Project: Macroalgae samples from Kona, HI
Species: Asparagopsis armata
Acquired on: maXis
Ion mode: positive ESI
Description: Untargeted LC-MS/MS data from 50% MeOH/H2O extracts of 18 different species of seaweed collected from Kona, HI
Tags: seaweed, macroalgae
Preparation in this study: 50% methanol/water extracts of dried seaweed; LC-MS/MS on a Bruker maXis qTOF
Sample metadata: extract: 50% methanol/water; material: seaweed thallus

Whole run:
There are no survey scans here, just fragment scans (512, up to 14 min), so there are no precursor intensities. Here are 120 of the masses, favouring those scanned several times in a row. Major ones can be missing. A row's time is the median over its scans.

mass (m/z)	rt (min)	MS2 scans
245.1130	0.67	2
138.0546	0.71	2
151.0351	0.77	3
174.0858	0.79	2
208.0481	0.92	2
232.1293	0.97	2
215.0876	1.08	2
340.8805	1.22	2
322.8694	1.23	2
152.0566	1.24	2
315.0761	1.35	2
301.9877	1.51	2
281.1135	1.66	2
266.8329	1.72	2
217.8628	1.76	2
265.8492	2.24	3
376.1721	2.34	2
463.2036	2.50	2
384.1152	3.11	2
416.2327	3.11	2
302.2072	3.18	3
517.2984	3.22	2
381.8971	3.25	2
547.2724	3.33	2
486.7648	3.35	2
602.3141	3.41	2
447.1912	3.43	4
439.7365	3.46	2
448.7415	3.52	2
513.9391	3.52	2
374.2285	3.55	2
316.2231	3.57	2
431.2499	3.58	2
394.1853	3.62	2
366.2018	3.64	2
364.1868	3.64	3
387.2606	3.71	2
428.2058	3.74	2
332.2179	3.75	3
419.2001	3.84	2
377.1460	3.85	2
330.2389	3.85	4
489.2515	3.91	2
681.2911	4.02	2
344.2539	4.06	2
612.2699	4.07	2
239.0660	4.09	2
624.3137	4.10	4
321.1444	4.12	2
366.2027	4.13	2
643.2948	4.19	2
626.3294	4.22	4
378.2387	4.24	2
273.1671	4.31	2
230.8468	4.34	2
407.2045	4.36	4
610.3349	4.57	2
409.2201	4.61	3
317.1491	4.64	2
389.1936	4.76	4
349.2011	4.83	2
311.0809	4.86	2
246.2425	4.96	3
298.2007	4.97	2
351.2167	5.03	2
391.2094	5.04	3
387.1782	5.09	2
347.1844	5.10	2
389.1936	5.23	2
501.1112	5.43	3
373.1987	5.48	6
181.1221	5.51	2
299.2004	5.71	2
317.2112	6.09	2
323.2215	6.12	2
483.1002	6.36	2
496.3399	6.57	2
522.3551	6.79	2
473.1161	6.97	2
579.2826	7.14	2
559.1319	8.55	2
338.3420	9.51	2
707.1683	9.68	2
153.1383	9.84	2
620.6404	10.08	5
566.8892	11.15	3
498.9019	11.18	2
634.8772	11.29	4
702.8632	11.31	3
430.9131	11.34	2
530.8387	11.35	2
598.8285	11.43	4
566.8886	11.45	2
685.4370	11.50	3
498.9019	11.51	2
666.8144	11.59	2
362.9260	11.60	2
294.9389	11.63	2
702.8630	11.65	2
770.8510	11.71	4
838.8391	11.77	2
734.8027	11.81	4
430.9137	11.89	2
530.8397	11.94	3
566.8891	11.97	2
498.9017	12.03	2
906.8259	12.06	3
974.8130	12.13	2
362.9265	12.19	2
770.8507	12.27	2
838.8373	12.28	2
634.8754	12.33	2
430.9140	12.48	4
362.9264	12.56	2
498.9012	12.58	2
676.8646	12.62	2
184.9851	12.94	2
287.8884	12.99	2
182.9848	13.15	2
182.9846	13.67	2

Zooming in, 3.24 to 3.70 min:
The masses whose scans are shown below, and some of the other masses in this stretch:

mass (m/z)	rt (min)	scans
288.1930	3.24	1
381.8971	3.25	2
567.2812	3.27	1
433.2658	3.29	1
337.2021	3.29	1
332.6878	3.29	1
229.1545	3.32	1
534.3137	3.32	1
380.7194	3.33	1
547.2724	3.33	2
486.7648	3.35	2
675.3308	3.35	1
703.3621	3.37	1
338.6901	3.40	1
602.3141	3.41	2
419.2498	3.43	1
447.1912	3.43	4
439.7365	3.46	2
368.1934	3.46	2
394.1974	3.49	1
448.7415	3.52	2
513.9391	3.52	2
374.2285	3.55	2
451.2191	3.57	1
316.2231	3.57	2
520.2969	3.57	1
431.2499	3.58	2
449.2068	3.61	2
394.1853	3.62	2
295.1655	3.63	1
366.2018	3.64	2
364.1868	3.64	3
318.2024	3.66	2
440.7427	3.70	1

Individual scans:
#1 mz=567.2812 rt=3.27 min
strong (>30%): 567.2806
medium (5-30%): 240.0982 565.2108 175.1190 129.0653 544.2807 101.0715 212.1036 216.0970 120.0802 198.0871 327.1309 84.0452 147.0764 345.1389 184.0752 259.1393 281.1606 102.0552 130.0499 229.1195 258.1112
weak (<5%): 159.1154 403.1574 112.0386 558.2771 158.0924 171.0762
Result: Fragments with one fitting formula: 171.0762 C7H11N2O3+, 158.0924 C6H12N3O2+, 147.0764 C5H11N2O3+, 130.0499 C5H8NO3+, 129.0653 C5H9N2O2+, 120.0802 C8H10N+, 112.0386 C5H6NO2+, 102.0552 C4H8NO2+, 101.0715 C4H9N2O+. Possible markers: 120.0802 (phenylalanine immonium). No confident formula. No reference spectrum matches.

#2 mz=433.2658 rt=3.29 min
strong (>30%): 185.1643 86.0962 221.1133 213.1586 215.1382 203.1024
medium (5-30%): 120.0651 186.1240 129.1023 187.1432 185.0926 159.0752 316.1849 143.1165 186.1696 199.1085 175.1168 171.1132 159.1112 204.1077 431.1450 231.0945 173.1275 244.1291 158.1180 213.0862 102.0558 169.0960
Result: C19H37N4O7+; most likely C19H36N4O7 as [M+H]+. No structure assigned. (p = 0.97). Likely class: Polypeptides.
Peak formulas, by exact mass:
- 244.1291: C10H18N3O4+
- 231.0945: C4H15N4O7+
- 221.1133: C8H17N2O5+
- 215.1382: C10H19N2O3+
- 213.0862: C9H13N2O4+
- 203.1024: C8H15N2O4+
- 199.1085: C9H15N2O3+
- 187.1432: C9H19N2O2+
- 186.1240: C8H16N3O2+
- 185.1643: C10H21N2O+
- 185.0926: C8H13N2O3+
- 173.1275: C8H17N2O2+
- 171.1132: C8H15N2O2+
- 158.1180: C8H16NO2+
- 129.1023: C6H13N2O+
- 120.0651: C4H10NO3+
- 102.0558: C4H8NO2+
- 86.0962: C5H12N+

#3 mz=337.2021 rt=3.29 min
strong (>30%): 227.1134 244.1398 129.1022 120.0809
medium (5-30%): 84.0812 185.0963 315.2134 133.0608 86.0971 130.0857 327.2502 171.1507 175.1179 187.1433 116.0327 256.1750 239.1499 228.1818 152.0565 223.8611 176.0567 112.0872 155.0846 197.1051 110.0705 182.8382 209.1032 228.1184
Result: Fragments with one fitting formula: 129.1022 C6H13N2O+, 120.0809 C8H10N+, 110.0705 C5H8N3+, 86.0971 C5H12N+, 84.0812 C5H10N+. Possible markers: 120.0809 (phenylalanine immonium), 86.0971 (leucine or isoleucine immonium), 84.0812 (lysine or pipecolate immonium). No confident formula. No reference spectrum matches.

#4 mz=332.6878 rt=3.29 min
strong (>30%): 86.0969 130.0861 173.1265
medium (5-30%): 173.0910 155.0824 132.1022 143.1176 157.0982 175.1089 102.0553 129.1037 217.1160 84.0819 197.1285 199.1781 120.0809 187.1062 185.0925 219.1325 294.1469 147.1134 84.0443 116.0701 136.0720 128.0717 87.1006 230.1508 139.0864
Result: Fragments with one fitting formula: 132.1022 C6H14NO2+, 130.0861 C6H12NO2+, 120.0809 C8H10N+, 116.0701 C5H10NO2+, 102.0553 C4H8NO2+, 86.0969 C5H12N+, 84.0443 C4H6NO+. Possible markers: 86.0969 (leucine or isoleucine immonium). No confident formula. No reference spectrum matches.

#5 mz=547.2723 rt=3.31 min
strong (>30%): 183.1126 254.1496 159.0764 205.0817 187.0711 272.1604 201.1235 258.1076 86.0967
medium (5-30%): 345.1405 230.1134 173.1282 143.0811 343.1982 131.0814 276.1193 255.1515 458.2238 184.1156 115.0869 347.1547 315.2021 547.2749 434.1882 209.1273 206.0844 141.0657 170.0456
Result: C22H39N6O10+; most likely C22H38N6O10 as [M+H]+. No structure assigned. (p = 0.98). Likely class: Polypeptides.
Peak formulas, by exact mass:
- 547.2749: C22H39N6O10+ precursor
- 458.2238: C19H32N5O8+ loss of C3H7NO2
- 434.1882: C16H28N5O9+
- 347.1547: C13H23N4O7+
- 345.1405: C13H21N4O7+
- 343.1982: C15H27N4O5+
- 315.2021: C14H27N4O4+
- 276.1193: C10H18N3O6+
- 272.1604: C12H22N3O4+
- 258.1076: C10H16N3O5+
- 254.1496: C12H20N3O3+
- 230.1134: C9H16N3O4+
- 205.0817: C7H13N2O5+
- 201.1235: C9H17N2O3+
- 187.0711: C7H11N2O4+
- 183.1126: C9H15N2O2+
- 173.1282: C8H17N2O2+
- 159.0764: C6H11N2O3+
- 143.0811: C6H11N2O2+
- 141.0657: C6H9N2O2+
- 131.0814: C5H11N2O2+
- 115.0869: C5H11N2O+
- 86.0967: C5H12N+

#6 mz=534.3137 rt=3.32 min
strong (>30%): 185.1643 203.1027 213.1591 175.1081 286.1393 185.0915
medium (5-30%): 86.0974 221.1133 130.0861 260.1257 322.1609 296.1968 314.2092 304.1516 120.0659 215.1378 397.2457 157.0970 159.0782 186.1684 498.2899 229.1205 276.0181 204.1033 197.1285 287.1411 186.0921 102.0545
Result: C23H44N5O9+; most likely C23H43N5O9 as [M+H]+. No structure assigned. (p = 0.99).
Peak formulas, by exact mass:
- 498.2899: C23H40N5O7+ loss of 2 H2O
- 322.1609: C12H24N3O7+
- 296.1968: C15H26N3O3+
- 286.1393: C12H20N3O5+
- 221.1133: C8H17N2O5+
- 213.1591: C11H21N2O2+
- 203.1027: C8H15N2O4+
- 197.1285: C10H17N2O2+
- 185.1643: C10H21N2O+
- 185.0915: C8H13N2O3+
- 175.1081: C7H15N2O3+
- 157.0970: C7H13N2O2+
- 130.0861: C6H12NO2+
- 120.0659: C4H10NO3+
- 102.0545: C4H8NO2+
Candidates for C23H43N5O9 [M+H]+, with the chance of each:
- CC(C)CC(NC(=O)C(N)C(C)C)C(=O)NC(C(=O)NC(C(=O)NC(C(=O)O)C(C)O)C(C)O)C(C)O (in silico) 0.09
- CCC(C)C(NC(=O)C(N)C(C)C)C(=O)NC(C(=O)NC(C(=O)NC(C(=O)O)C(C)O)C(C)O)C(C)O (in silico) 0.03
- none of these 0.88

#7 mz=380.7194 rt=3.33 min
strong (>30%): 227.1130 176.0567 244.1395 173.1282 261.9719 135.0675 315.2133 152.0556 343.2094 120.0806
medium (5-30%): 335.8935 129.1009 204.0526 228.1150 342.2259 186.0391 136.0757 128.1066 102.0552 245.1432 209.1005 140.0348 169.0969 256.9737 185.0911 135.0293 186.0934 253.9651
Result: Fragments with one fitting formula: 140.0348 C6H6NO3+, 136.0757 C8H10NO+, 120.0806 C8H10N+, 102.0552 C4H8NO2+. Possible markers: 120.0806 (phenylalanine immonium). No confident formula. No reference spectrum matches.

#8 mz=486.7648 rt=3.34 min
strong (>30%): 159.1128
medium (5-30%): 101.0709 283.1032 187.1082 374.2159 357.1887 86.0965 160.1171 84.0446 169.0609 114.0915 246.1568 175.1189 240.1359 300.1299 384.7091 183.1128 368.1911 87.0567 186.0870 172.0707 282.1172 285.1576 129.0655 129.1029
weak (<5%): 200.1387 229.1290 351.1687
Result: Fragments with one fitting formula: 169.0609 C7H9N2O3+, 159.1128 C7H15N2O2+, 129.1029 C6H13N2O+, 129.0655 C5H9N2O2+, 114.0915 C6H12NO+, 101.0709 C4H9N2O+, 86.0965 C5H12N+, 84.0446 C4H6NO+. No confident formula. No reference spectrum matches.

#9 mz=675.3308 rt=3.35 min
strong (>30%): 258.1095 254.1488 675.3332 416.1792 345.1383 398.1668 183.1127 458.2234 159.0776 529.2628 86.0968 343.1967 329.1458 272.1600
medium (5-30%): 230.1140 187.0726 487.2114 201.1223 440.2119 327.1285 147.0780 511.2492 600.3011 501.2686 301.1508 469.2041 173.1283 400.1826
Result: Best ion formula, uncertain: C27H47N8O12+. (p = 0.51).
Peak formulas, by exact mass:
- 675.3332: C27H47N8O12+ precursor
- 600.3011: C25H42N7O10+ loss of C2H5NO2
- 487.2114: C14H31N8O11+
- 272.1600: C12H22N3O4+
- 187.0726: C8H7N6+
- 183.1127: C9H15N2O2+
- 173.1283: C8H17N2O2+
- 86.0968: C5H12N+

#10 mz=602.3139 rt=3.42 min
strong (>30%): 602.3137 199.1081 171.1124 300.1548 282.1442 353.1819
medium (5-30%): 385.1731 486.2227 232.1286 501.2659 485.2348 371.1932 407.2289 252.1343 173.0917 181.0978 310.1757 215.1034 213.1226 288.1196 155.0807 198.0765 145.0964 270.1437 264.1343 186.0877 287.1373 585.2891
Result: C25H44N7O10+; most likely C25H43N7O10 as [M+H]+. No structure assigned. (p = 0.98). Likely class: Polypeptides.
Peak formulas, by exact mass:
- 602.3137: C25H44N7O10+ precursor
- 585.2891: C25H41N6O10+ loss of NH3
- 501.2659: C21H37N6O8+
- 485.2348: C20H33N6O8+
- 371.1932: C16H27N4O6+
- 310.1757: C15H24N3O4+
- 300.1548: C13H22N3O5+
- 282.1442: C13H20N3O4+
- 264.1343: C13H18N3O3+
- 252.1343: C12H18N3O3+
- 232.1286: C9H18N3O4+
- 213.1226: C10H17N2O3+
- 199.1081: C9H15N2O3+
- 186.0877: C7H12N3O3+
- 181.0978: C9H13N2O2+
- 173.0917: C7H13N2O3+
- 171.1124: C8H15N2O2+
- 155.0807: C7H11N2O2+
- 145.0964: C6H13N2O2+

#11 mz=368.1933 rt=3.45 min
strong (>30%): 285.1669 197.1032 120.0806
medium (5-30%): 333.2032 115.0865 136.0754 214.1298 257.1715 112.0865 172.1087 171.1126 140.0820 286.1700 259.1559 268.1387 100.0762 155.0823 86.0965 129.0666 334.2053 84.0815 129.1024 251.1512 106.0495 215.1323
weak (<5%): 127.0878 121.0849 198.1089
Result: Fragments with one fitting formula: 140.0820 C6H10N3O+, 129.1024 C6H13N2O+, 120.0806 C8H10N+, 115.0865 C5H11N2O+, 112.0865 C5H10N3+, 106.0495 C3H8NO3+, 100.0762 C5H10NO+, 86.0965 C5H12N+, 84.0815 C5H10N+. Possible markers: 120.0806 (phenylalanine immonium). No confident formula. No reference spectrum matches.

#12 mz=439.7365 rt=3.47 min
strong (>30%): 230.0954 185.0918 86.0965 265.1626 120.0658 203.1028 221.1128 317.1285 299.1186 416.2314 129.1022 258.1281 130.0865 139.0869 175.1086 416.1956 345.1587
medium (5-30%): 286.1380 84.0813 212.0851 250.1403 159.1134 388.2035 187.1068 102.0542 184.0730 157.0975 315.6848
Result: Fragments with one fitting formula: 157.0975 C7H13N2O2+, 139.0869 C7H11N2O+, 130.0865 C6H12NO2+, 129.1022 C6H13N2O+, 120.0658 C4H10NO3+, 102.0542 C4H8NO2+, 86.0965 C5H12N+, 84.0813 C5H10N+. Possible markers: 84.0813 (lysine or pipecolate immonium). No confident formula. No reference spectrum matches.

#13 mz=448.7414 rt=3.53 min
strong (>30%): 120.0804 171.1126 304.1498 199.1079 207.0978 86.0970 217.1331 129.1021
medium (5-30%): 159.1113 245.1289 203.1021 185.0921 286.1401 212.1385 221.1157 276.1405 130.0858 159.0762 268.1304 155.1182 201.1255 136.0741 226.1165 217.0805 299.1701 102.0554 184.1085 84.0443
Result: Fragments with one fitting formula: 159.0762 C6H11N2O3+, 155.1182 C8H15N2O+, 129.1021 C6H13N2O+, 120.0804 C8H10N+, 102.0554 C4H8NO2+, 86.0970 C5H12N+, 84.0443 C4H6NO+. Possible markers: 120.0804 (phenylalanine immonium), 86.0970 (leucine or isoleucine immonium). No confident formula. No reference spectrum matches.

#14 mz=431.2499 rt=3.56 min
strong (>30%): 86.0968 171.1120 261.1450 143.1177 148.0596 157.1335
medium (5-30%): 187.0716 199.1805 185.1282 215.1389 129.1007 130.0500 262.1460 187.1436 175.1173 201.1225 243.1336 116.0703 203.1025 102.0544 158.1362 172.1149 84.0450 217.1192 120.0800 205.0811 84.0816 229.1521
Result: C19H35N4O7+; most likely C19H34N4O7 as [M+H]+. No structure assigned. (p = 0.99). Likely class: Polypeptides.
Peak formulas, by exact mass:
- 261.1450: C11H21N2O5+
- 243.1336: C11H19N2O4+
- 217.1192: C9H17N2O4+
- 215.1389: C10H19N2O3+
- 205.0811: C7H13N2O5+
- 203.1025: C8H15N2O4+
- 201.1225: C9H17N2O3+
- 199.1805: C11H23N2O+
- 187.1436: C9H19N2O2+
- 187.0716: C7H11N2O4+
- 185.1282: C9H17N2O2+
- 171.1120: C8H15N2O2+
- 157.1335: C8H17N2O+
- 148.0596: C5H10NO4+
- 143.1177: C7H15N2O+
- 130.0500: C5H8NO3+
- 120.0800: C8H10N+
- 116.0703: C5H10NO2+
- 102.0544: C4H8NO2+
- 86.0968: C5H12N+
- 84.0816: C5H10N+
- 84.0450: C4H6NO+

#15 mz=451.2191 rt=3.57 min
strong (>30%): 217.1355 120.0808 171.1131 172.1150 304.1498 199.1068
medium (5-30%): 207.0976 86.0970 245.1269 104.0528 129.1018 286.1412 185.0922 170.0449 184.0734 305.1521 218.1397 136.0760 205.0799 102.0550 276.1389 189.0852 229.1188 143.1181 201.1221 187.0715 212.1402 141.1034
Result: Best ion formula, uncertain: C21H31N4O7+. (p = 0.55).
Peak formulas, by exact mass:
- 304.1498: C12H22N3O6+
- 276.1389: C19H18NO+
- 229.1188: C10H17N2O4+
- 212.1402: C10H18N3O2+
- 207.0976: C7H15N2O5+
- 199.1068: C9H15N2O3+
- 187.0715: C7H11N2O4+
- 185.0922: C8H13N2O3+
- 171.1131: C8H15N2O2+
- 170.0449: C7H8NO4+
- 143.1181: C7H15N2O+
- 136.0760: C8H10NO+
- 129.1018: C6H13N2O+
- 120.0808: C8H10N+
- 102.0550: C4H8NO2+
- 86.0970: C5H12N+
Candidates for C21H30N4O7 [M+H]+, with the chance of each:
- CC(O)C(NC(=O)C1CCCN1C(=O)C(N)Cc1ccccc1)C(=O)NC(CO)C(=O)O (in silico) 0.11
- none of these 0.89

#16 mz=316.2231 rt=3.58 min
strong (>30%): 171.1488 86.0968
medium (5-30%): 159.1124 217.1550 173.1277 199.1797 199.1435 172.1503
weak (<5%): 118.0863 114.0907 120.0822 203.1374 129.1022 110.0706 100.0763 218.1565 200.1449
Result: [M+H]+ of C15H29N3O4; a weak lead is CC(C)C(N)C(=O)NC(C(=O)NC(C(=O)O)C(C)C)C(C)C or something close to it. (p = 0.64).
Peak formulas, by exact mass:
- 217.1550: C10H21N2O3+ loss of C5H9NO
- 199.1797: C11H23N2O+
- 199.1435: C10H19N2O2+
- 173.1277: C8H17N2O2+
- 171.1488: C9H19N2O+
- 159.1124: C7H15N2O2+
- 118.0863: C5H12NO2+
- 114.0907: C6H12NO+
- 86.0968: C5H12N+

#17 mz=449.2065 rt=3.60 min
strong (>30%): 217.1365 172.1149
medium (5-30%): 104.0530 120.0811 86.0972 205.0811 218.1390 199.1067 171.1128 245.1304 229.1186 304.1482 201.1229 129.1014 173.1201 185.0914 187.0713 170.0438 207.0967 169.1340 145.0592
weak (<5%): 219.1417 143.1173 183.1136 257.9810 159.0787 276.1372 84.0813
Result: C18H33N4O7S+; most likely C18H32N4O7S as [M+H]+. No structure assigned. (p = 0.94). Likely class: Polypeptides.
Peak formulas, by exact mass:
- 304.1482: C16H22N3OS+
- 276.1372: C11H22N3O3S+
- 229.1186: C10H17N2O4+
- 217.1365: C10H21N2OS+
- 207.0967: C7H15N2O5+
- 205.0811: C7H13N2O5+
- 201.1229: C9H17N2O3+
- 199.1067: C9H15N2O3+
- 187.0713: C7H11N2O4+
- 185.0914: C8H13N2O3+
- 183.1136: C9H15N2O2+
- 172.1149: C9H18NS+
- 171.1128: C8H15N2O2+
- 169.1340: C9H17N2O+
- 143.1173: C7H15N2O+
- 129.1014: C6H13N2O+
- 120.0811: C8H10N+
- 104.0530: C4H10NS+
- 86.0972: C5H12N+
Candidates for C18H32N4O7S [M+H]+, with the chance of each:
- CSCCC(N)C(=O)NC(CC(C)C)C(=O)NC(CC(=O)O)C(=O)NC(C)C(=O)O (in silico) 0.11
- none of these 0.89

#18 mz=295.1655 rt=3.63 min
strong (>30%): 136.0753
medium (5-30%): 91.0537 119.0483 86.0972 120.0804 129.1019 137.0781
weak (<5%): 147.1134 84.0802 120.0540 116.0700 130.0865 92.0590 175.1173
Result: [M+H]+ of C15H22N2O4: H-Tyr-Leu-OH, CC(C)CC(NC(=O)C(N)Cc1ccc(O)cc1)C(=O)O, or an isomer much like it. (p = 0.93). Likely class: Carboxylic acids and derivatives.
Peak formulas, by exact mass:
- 147.1134: C6H15N2O2+
- 136.0753: C8H10NO+
- 129.1019: C6H13N2O+
- 120.0804: C8H10N+
- 119.0483: C8H7O+
- 91.0537: C7H7+
- 86.0972: C5H12N+
Candidates for C15H22N2O4 [M+H]+, with the chance of each:
- H-Tyr-Leu-OH, CC(C)CC(NC(=O)C(N)Cc1ccc(O)cc1)C(=O)O 0.39
- H-Tyr-Ile-OH, CCC(C)C(NC(=O)C(N)Cc1ccc(O)cc1)C(=O)O 0.09
- none of these 0.52

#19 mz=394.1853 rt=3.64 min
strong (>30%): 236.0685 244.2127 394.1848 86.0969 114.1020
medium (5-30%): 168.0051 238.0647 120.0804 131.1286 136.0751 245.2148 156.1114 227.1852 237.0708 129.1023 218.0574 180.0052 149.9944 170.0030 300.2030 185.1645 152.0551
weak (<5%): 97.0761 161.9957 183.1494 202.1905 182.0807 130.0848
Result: Fragments with one fitting formula: 131.1286 C5H15N4+, 129.1023 C6H13N2O+, 120.0804 C8H10N+, 114.1020 C5H12N3+, 86.0969 C5H12N+. Possible markers: 120.0804 (phenylalanine immonium). No confident formula. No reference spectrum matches.

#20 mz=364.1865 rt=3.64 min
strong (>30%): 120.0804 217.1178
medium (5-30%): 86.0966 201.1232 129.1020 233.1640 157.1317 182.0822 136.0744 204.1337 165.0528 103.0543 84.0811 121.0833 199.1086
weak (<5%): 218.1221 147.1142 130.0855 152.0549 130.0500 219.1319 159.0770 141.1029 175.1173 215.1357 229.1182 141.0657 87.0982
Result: C18H26N3O5+; most likely C18H25N3O5 as [M+H]+. No structure assigned. (p = 0.92).
Peak formulas, by exact mass:
- 233.1640: C14H21N2O+
- 217.1178: C9H17N2O4+
- 204.1337: C8H18N3O3+
- 201.1232: C9H17N2O3+
- 199.1086: C9H15N2O3+
- 152.0549: C4H10NO5+
- 130.0855: C6H12NO2+
- 129.1020: C6H13N2O+
- 120.0804: C8H10N+
- 103.0543: C8H7+
- 86.0966: C5H12N+
- 84.0811: C5H10N+
Candidates for C18H25N3O5 [M+H]+, with the chance of each:
- Phe-Pro-Thr, CC(O)C(NC(=O)C1CCCN1C(=O)C(N)Cc1ccccc1)C(=O)O 0.49
- Phe-Thr-Pro, CC(O)C(NC(=O)C(N)Cc1ccccc1)C(=O)N1CCCC1C(=O)O 0.03
- none of these 0.48

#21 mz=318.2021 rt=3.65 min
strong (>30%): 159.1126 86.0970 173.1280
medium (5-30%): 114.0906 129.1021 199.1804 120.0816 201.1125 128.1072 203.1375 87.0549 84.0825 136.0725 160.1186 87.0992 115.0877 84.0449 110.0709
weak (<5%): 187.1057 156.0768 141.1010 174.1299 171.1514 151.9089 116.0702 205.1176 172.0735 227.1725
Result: C14H28N3O5+; most likely C14H27N3O5 as [M+H]+. No structure assigned. (p = 0.93). Likely class: Carboxylic acids and derivatives.
Peak formulas, by exact mass:
- 201.1125: C10H17O4+
- 199.1804: C11H23N2O+
- 173.1280: C8H17N2O2+
- 159.1126: C7H15N2O2+
- 156.0768: C6H10N3O2+
- 136.0725: C3H10N3O3+
- 129.1021: C6H13N2O+
- 128.1072: C7H14NO+
- 120.0816: C8H10N+
- 114.0906: C6H12NO+
- 110.0709: C5H8N3+
- 87.0549: C3H7N2O+
- 86.0970: C5H12N+
- 84.0449: C4H6NO+
Candidates for C14H27N3O5 [M+H]+, with the chance of each:
- Ser-Val-Leu, CC(C)CC(NC(=O)C(NC(=O)C(N)CO)C(C)C)C(=O)O 0.13
- Ser-Val-Ile, CCC(C)C(NC(=O)C(NC(=O)C(N)CO)C(C)C)C(=O)O 0.07
- none of these 0.80

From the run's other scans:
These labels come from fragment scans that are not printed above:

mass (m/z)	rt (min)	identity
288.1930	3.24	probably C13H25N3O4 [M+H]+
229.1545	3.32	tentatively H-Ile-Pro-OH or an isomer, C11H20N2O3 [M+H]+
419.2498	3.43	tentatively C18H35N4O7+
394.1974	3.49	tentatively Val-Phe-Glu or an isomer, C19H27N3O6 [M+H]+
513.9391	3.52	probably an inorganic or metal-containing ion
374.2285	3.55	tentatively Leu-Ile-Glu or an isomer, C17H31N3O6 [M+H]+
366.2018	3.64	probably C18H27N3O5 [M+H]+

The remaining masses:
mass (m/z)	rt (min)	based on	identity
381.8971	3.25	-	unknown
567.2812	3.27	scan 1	unknown
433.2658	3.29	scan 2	probably C19H36N4O7 [M+H]+
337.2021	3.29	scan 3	unknown
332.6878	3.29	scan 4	unknown
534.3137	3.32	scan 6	probably C23H43N5O9 [M+H]+
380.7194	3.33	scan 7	unknown
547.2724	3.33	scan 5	probably C22H38N6O10 [M+H]+
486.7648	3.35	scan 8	unknown
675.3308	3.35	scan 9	tentatively C27H47N8O12+
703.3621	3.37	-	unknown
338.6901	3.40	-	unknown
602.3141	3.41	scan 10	probably C25H43N7O10 [M+H]+
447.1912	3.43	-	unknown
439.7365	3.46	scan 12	unknown
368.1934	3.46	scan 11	unknown
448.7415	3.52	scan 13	unknown
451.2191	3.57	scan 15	tentatively C21H31N4O7+
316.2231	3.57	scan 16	tentatively CC(C)C(N)C(=O)NC(C(=O)NC(C(=O)O)C(C)C)C(C)C or an isomer, C15H29N3O4 [M+H]+
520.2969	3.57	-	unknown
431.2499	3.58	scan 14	probably C19H34N4O7 [M+H]+
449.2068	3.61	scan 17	probably C18H32N4O7S [M+H]+
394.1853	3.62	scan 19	unknown
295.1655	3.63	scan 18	H-Tyr-Leu-OH or an isomer, C15H22N2O4 [M+H]+
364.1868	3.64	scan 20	probably C18H25N3O5 [M+H]+
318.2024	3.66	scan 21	probably C14H27N3O5 [M+H]+
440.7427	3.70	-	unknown